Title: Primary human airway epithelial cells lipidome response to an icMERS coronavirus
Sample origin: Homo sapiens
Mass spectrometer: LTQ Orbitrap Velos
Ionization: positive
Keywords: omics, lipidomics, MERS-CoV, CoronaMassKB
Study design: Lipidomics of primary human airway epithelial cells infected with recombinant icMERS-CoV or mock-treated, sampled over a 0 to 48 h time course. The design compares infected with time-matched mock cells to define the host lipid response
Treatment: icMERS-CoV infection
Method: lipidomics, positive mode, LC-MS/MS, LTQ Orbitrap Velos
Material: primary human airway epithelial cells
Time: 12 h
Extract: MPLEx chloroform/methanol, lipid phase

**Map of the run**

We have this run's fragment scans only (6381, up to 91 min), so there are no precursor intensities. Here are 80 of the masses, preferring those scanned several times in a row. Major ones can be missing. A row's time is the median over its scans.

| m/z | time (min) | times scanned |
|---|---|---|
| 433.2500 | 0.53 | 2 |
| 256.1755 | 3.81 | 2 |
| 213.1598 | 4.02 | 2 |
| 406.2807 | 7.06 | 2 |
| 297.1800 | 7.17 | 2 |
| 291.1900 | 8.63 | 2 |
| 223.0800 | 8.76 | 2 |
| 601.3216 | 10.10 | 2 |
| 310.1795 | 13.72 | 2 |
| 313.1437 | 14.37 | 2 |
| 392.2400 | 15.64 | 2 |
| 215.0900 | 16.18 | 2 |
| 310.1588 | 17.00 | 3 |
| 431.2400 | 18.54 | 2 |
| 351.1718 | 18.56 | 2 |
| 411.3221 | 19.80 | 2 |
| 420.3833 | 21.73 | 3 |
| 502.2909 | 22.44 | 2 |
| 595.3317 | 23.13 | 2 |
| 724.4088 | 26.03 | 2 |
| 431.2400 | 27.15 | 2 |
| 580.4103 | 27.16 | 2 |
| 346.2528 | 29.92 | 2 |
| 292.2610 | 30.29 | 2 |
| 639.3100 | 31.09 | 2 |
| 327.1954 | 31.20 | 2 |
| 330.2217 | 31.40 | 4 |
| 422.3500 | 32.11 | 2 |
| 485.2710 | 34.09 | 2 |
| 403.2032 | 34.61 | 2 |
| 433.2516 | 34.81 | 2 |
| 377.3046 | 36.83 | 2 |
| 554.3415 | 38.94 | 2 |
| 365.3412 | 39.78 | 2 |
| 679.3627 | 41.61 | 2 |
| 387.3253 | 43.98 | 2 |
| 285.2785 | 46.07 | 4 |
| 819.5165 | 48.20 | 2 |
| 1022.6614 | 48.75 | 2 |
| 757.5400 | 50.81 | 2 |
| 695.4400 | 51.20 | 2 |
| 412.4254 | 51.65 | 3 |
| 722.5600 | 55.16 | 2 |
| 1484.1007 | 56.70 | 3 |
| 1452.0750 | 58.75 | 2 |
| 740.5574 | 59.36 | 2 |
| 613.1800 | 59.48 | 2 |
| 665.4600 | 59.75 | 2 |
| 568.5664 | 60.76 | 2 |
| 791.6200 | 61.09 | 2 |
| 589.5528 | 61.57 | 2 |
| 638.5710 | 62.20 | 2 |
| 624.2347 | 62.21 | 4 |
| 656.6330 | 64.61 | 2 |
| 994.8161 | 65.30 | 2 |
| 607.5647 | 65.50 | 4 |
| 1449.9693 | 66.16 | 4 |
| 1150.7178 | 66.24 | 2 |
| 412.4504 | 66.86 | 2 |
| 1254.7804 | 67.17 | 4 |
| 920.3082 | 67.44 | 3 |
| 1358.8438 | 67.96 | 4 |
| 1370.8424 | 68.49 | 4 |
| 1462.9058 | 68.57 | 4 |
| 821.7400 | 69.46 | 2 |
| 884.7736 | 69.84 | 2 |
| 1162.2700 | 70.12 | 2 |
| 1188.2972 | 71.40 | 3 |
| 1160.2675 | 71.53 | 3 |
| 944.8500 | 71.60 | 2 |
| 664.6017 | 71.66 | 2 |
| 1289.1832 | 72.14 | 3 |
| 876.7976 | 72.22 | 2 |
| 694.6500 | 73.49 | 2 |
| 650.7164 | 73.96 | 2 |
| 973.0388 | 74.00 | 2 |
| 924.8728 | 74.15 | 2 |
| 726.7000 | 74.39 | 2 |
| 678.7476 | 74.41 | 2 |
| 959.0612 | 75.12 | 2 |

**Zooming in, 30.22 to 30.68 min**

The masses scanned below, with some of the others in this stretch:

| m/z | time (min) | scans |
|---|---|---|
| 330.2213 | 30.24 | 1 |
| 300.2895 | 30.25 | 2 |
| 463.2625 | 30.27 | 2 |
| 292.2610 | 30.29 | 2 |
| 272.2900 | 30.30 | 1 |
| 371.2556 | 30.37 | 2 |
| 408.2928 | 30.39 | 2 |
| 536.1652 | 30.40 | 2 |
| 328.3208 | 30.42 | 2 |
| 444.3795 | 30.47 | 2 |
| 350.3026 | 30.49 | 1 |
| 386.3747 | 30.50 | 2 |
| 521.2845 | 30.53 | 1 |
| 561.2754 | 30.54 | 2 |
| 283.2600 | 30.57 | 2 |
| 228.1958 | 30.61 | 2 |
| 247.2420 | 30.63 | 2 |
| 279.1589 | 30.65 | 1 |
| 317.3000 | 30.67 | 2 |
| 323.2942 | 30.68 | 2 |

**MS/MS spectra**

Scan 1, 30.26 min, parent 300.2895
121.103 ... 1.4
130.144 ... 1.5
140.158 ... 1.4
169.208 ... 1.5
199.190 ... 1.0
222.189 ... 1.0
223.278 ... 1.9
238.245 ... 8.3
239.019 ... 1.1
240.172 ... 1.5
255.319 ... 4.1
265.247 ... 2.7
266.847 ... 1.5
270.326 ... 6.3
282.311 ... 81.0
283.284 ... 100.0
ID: Composition C18H38NO2+; not identified further. Much of the strong signal is not assigned to this ion.

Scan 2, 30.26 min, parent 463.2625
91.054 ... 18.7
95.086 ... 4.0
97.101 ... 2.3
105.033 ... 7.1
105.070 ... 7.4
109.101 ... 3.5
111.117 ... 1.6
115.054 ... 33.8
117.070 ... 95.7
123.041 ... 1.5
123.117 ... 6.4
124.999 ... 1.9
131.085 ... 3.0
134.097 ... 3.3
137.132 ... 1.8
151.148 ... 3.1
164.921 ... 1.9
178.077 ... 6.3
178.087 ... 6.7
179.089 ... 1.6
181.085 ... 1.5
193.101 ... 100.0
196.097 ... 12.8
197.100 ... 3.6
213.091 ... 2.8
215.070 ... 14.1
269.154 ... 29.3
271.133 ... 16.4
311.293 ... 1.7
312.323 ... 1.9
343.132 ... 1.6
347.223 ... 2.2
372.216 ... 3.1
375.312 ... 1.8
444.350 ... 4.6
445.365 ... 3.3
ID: Small ions: 123.117 C9H15+, 117.070 C9H9+, 115.054 C9H7+, 105.070 C8H9+, 91.054 C7H7+. Often a marker: 91.054 (benzyl or tropylium); isomers are possible. Formula candidates: C25H39N2O4S+ 0.26.

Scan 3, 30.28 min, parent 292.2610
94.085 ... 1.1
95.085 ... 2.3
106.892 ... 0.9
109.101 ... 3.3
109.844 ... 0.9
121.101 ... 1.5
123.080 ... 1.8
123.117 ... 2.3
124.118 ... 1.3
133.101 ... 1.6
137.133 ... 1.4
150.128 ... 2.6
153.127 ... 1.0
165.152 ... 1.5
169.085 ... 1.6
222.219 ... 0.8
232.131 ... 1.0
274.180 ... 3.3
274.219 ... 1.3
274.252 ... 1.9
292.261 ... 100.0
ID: Unassigned.

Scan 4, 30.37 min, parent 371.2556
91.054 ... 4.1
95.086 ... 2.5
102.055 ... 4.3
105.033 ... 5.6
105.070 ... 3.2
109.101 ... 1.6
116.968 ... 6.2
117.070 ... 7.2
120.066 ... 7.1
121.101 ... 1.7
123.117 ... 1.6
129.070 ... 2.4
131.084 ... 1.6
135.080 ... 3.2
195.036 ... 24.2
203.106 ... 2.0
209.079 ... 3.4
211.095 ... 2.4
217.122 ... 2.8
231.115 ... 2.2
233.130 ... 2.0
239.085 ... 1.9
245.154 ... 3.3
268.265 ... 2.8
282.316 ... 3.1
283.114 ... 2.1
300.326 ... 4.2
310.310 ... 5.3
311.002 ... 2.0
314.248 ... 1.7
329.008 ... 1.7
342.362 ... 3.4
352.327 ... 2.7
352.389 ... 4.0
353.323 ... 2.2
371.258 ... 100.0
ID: Tentative composition C24H35O3+.

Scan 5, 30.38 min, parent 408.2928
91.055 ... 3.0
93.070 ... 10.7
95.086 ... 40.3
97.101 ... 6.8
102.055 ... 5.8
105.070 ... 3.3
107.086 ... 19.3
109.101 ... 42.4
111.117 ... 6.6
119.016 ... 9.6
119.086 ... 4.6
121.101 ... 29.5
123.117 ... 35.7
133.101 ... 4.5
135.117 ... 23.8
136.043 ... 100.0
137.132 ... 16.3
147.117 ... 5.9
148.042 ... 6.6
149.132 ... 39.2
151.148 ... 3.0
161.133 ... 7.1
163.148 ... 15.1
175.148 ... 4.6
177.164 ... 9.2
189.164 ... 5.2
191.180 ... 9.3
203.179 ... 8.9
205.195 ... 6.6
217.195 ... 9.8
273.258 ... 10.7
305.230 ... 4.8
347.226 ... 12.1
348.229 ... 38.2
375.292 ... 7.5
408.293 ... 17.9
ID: Ion C24H42NO2S+, likely [M+H]+ of C24H41NO2S; structure open.
Structure candidates for C24H41NO2S [M+H]+, most likely first: COC(=O)C(N)CSCC=C(C)CCC=C(C)CCC=C(C)CCC=C(C)C 0.33; COC(=O)C(CS)NCC=C(C)CCC=C(C)CCC=C(C)CCC=C(C)C 0.05; COC(=O)C(N)CSC(C=C(C)CCC=C(C)C)CC=C(C)CCC=C(C)C 0.03; none of these 0.59
Assigned peaks: 93.070: C7H9+; 95.086: C7H11+; 97.101: C7H13+; 102.055: C4H8NO2+; 107.086: C8H11+; 109.101: C8H13+; 111.117: C8H15+; 119.016: C4H7O2S+; 119.086: C9H11+; 121.101: C9H13+; 123.117: C9H15+; 133.101: C10H13+; 135.117: C10H15+; 136.043: C4H10NO2S+; 137.132: C10H17+; 147.117: C11H15+; 148.042: C5H10NO2S+; 149.132: C11H17+; 161.133: C12H17+; 163.148: C12H19+; 175.148: C13H19+; 177.164: C13H21+; 189.164: C14H21+; 191.180: C14H23+; 203.179: C15H23+; 205.195: C15H25+; 217.195: C16H25+; 273.258: C20H33+; 305.230: C20H33S+; 347.226: C21H33NOS+•; 408.293: C24H42NO2S+ precursor

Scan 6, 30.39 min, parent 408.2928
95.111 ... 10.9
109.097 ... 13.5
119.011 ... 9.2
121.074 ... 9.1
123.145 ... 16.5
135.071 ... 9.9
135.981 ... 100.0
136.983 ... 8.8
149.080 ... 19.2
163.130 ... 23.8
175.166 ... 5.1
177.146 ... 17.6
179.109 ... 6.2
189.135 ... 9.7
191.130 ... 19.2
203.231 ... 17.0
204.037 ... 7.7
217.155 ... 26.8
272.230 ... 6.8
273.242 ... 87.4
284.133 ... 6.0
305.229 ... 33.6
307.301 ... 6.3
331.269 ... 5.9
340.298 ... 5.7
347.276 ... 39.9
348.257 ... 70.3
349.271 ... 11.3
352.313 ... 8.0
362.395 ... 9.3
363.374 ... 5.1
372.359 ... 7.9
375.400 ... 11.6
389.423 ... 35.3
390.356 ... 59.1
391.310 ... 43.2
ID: Composition C24H42NO2S+; not identified further. A better scan would help confirm this. Much of the strong signal is not assigned to this ion.

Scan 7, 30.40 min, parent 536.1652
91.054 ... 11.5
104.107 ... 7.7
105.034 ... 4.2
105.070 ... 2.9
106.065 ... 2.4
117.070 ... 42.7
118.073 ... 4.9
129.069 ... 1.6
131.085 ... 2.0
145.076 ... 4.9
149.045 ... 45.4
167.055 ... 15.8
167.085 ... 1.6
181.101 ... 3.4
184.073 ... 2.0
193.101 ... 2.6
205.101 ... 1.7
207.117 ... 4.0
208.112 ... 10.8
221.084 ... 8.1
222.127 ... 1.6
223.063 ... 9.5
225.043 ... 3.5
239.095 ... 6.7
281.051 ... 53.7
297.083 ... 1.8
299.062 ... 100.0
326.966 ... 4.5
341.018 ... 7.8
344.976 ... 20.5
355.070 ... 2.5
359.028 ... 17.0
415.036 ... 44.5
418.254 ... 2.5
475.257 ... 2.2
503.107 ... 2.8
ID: Small ions: 117.070 C9H9+, 104.107 C5H14NO+, 91.054 C7H7+.

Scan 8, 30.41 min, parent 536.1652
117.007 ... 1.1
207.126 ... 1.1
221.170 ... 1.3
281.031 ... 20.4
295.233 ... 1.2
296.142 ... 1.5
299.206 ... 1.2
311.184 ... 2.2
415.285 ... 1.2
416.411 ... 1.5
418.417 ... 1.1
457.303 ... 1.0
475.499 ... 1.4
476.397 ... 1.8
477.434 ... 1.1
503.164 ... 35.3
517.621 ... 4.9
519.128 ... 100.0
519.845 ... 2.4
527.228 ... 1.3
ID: Likely siloxane background ion. A better scan would help confirm this.

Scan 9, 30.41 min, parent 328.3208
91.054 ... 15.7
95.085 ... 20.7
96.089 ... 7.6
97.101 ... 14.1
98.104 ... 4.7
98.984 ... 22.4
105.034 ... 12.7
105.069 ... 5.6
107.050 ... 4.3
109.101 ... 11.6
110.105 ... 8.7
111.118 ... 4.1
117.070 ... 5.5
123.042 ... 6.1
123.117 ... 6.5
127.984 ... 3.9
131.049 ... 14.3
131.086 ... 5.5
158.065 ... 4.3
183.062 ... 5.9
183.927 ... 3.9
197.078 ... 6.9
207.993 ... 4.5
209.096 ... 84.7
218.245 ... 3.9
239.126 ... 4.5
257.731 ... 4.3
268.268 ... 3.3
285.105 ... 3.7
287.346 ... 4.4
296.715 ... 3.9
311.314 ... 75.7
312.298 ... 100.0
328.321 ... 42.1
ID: Tentative composition C20H42NO2+. A better scan would help confirm this. Much of the strong signal is not assigned to this ion.

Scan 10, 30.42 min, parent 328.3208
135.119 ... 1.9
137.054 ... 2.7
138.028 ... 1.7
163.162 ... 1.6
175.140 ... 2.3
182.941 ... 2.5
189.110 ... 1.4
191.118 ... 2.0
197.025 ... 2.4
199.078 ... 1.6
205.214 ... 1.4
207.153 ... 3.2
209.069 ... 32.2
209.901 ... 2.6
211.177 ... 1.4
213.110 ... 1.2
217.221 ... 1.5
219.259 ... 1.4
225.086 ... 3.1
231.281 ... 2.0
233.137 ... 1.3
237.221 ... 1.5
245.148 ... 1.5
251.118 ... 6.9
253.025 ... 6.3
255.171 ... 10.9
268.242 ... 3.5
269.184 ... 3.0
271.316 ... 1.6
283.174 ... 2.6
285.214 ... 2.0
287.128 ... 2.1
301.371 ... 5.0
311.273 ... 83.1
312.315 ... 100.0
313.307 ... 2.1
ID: Tentative composition C20H42NO2+. Much of the strong signal is not assigned to this ion.

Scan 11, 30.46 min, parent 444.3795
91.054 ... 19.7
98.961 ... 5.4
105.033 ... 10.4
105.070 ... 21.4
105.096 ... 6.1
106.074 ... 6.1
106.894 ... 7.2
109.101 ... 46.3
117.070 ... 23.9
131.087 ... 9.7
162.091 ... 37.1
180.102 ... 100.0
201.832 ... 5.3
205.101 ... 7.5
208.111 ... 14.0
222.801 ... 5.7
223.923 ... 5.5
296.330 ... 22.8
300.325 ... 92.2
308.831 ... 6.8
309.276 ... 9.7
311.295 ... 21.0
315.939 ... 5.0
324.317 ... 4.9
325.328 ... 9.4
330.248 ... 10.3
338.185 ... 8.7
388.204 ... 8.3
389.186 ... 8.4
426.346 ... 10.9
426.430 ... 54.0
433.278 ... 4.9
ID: Small ions: 117.070 C9H9+, 109.101 C8H13+, 105.070 C8H9+, 91.054 C7H7+. Often a marker: 91.054 (benzyl or tropylium); isomers are possible.

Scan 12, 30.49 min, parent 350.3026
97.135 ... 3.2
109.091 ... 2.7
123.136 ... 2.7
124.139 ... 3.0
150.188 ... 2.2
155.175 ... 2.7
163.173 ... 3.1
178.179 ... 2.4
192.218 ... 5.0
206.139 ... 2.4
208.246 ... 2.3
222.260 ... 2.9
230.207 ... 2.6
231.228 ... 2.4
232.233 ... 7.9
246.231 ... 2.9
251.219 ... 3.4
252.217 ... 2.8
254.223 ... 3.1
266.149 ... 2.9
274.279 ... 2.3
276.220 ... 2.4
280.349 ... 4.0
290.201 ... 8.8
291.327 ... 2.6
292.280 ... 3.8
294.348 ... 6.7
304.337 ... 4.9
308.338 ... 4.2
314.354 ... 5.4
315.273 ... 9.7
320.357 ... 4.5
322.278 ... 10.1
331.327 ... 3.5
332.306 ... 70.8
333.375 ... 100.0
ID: Composition C20H41NNaO2+; not identified further. This ion alone may not settle the call.

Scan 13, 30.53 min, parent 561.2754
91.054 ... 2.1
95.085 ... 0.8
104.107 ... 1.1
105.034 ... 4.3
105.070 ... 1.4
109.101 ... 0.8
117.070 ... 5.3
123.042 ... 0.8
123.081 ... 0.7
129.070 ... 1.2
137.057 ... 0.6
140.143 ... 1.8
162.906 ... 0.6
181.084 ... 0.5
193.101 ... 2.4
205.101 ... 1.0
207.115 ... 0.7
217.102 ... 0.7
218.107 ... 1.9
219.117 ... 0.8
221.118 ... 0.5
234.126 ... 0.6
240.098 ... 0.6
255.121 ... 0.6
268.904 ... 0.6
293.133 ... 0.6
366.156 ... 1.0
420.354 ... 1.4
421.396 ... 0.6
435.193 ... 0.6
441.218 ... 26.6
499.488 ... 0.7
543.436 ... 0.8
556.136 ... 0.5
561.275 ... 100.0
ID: Small ions: 140.143 C9H18N+, 117.070 C9H9+, 105.070 C8H9+, 91.054 C7H7+.

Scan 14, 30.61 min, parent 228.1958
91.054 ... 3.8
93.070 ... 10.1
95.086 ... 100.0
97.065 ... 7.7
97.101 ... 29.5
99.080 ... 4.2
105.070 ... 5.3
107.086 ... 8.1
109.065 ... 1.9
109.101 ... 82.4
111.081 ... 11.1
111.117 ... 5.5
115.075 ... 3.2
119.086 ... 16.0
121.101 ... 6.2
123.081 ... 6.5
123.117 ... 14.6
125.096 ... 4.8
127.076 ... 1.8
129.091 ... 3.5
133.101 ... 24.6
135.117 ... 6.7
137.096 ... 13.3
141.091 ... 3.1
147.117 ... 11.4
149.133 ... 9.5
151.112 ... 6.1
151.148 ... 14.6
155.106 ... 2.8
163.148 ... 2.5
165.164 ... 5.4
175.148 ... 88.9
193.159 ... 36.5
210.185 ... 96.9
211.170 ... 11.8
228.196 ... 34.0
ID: Composition C13H26NO2+; not identified further.
Assigned peaks: 93.070: C7H9+; 95.086: C7H11+; 97.065: C6H9O+; 97.101: C7H13+; 99.080: C6H11O+; 105.070: C8H9+; 107.086: C8H11+; 109.101: C8H13+; 111.081: C7H11O+; 111.117: C8H15+; 119.086: C9H11+; 121.101: C9H13+; 123.081: C8H11O+; 123.117: C9H15+; 125.096: C8H13O+; 133.101: C10H13+; 135.117: C10H15+; 147.117: C11H15+; 149.133: C11H17+; 151.112: C10H15O+; 151.148: C11H19+ (C2H7NO2 lost); 165.164: C12H21+ (CH5NO2 lost); 175.148: C13H19+ (2 H2O + NH3 lost); 193.159: C13H21O+ (H2O + NH3 lost); 210.185: C13H24NO+ (H2O lost); 211.170: C13H23O2+ (NH3 lost); 228.196: C13H26NO2+ precursor

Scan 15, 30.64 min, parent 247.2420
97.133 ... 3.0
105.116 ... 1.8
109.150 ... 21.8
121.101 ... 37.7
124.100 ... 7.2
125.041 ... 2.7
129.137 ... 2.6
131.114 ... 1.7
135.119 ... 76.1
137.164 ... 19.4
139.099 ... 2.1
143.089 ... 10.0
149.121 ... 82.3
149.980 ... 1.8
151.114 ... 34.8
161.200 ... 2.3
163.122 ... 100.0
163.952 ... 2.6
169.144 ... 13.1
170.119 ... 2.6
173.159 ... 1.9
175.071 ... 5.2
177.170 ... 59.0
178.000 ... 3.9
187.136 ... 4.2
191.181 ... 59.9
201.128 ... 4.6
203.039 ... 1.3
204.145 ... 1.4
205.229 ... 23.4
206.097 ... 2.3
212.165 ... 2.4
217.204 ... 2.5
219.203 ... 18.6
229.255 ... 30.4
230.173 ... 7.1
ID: Composition C18H31+; not identified further. A better scan would help confirm this. Much of the strong signal is not assigned to this ion.

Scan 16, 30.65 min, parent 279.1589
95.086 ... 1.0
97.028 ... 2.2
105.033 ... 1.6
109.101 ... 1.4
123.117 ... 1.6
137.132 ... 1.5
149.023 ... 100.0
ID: Ion C16H23O4+, likely [M+H]+ of C16H22O4; structure open.
Assigned peaks: 149.023: C8H5O3+

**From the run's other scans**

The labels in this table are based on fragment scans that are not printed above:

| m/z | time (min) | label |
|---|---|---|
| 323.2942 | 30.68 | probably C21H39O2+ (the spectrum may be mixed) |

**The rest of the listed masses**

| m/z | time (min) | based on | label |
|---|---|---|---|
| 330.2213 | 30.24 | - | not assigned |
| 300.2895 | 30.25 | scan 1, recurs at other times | probably C18H38NO2+ (the spectrum may be mixed) (perhaps background, or a peak's tail) |
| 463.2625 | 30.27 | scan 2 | not assigned |
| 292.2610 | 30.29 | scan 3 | not assigned |
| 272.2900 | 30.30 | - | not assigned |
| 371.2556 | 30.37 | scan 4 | tentatively C24H35O3+ |
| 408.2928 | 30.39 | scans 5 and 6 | probably C24H41NO2S [M+H]+ |
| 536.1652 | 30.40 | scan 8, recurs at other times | probably a siloxane background ion (perhaps background, or a peak's tail) |
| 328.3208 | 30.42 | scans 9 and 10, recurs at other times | tentatively C20H42NO2+ (the spectrum may be mixed) (perhaps background, or a peak's tail) |
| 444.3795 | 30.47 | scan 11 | not assigned |
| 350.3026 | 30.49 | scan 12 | probably C20H41NNaO2+ |
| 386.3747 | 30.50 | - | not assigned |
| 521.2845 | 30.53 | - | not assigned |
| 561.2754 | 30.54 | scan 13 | not assigned |
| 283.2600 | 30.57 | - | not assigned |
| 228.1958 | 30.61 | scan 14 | C13H26NO2+ |
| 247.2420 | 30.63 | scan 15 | probably C18H31+ (the spectrum may be mixed) |
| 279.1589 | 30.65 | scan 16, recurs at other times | probably C16H22O4 [M+H]+ (perhaps background, or a peak's tail) |
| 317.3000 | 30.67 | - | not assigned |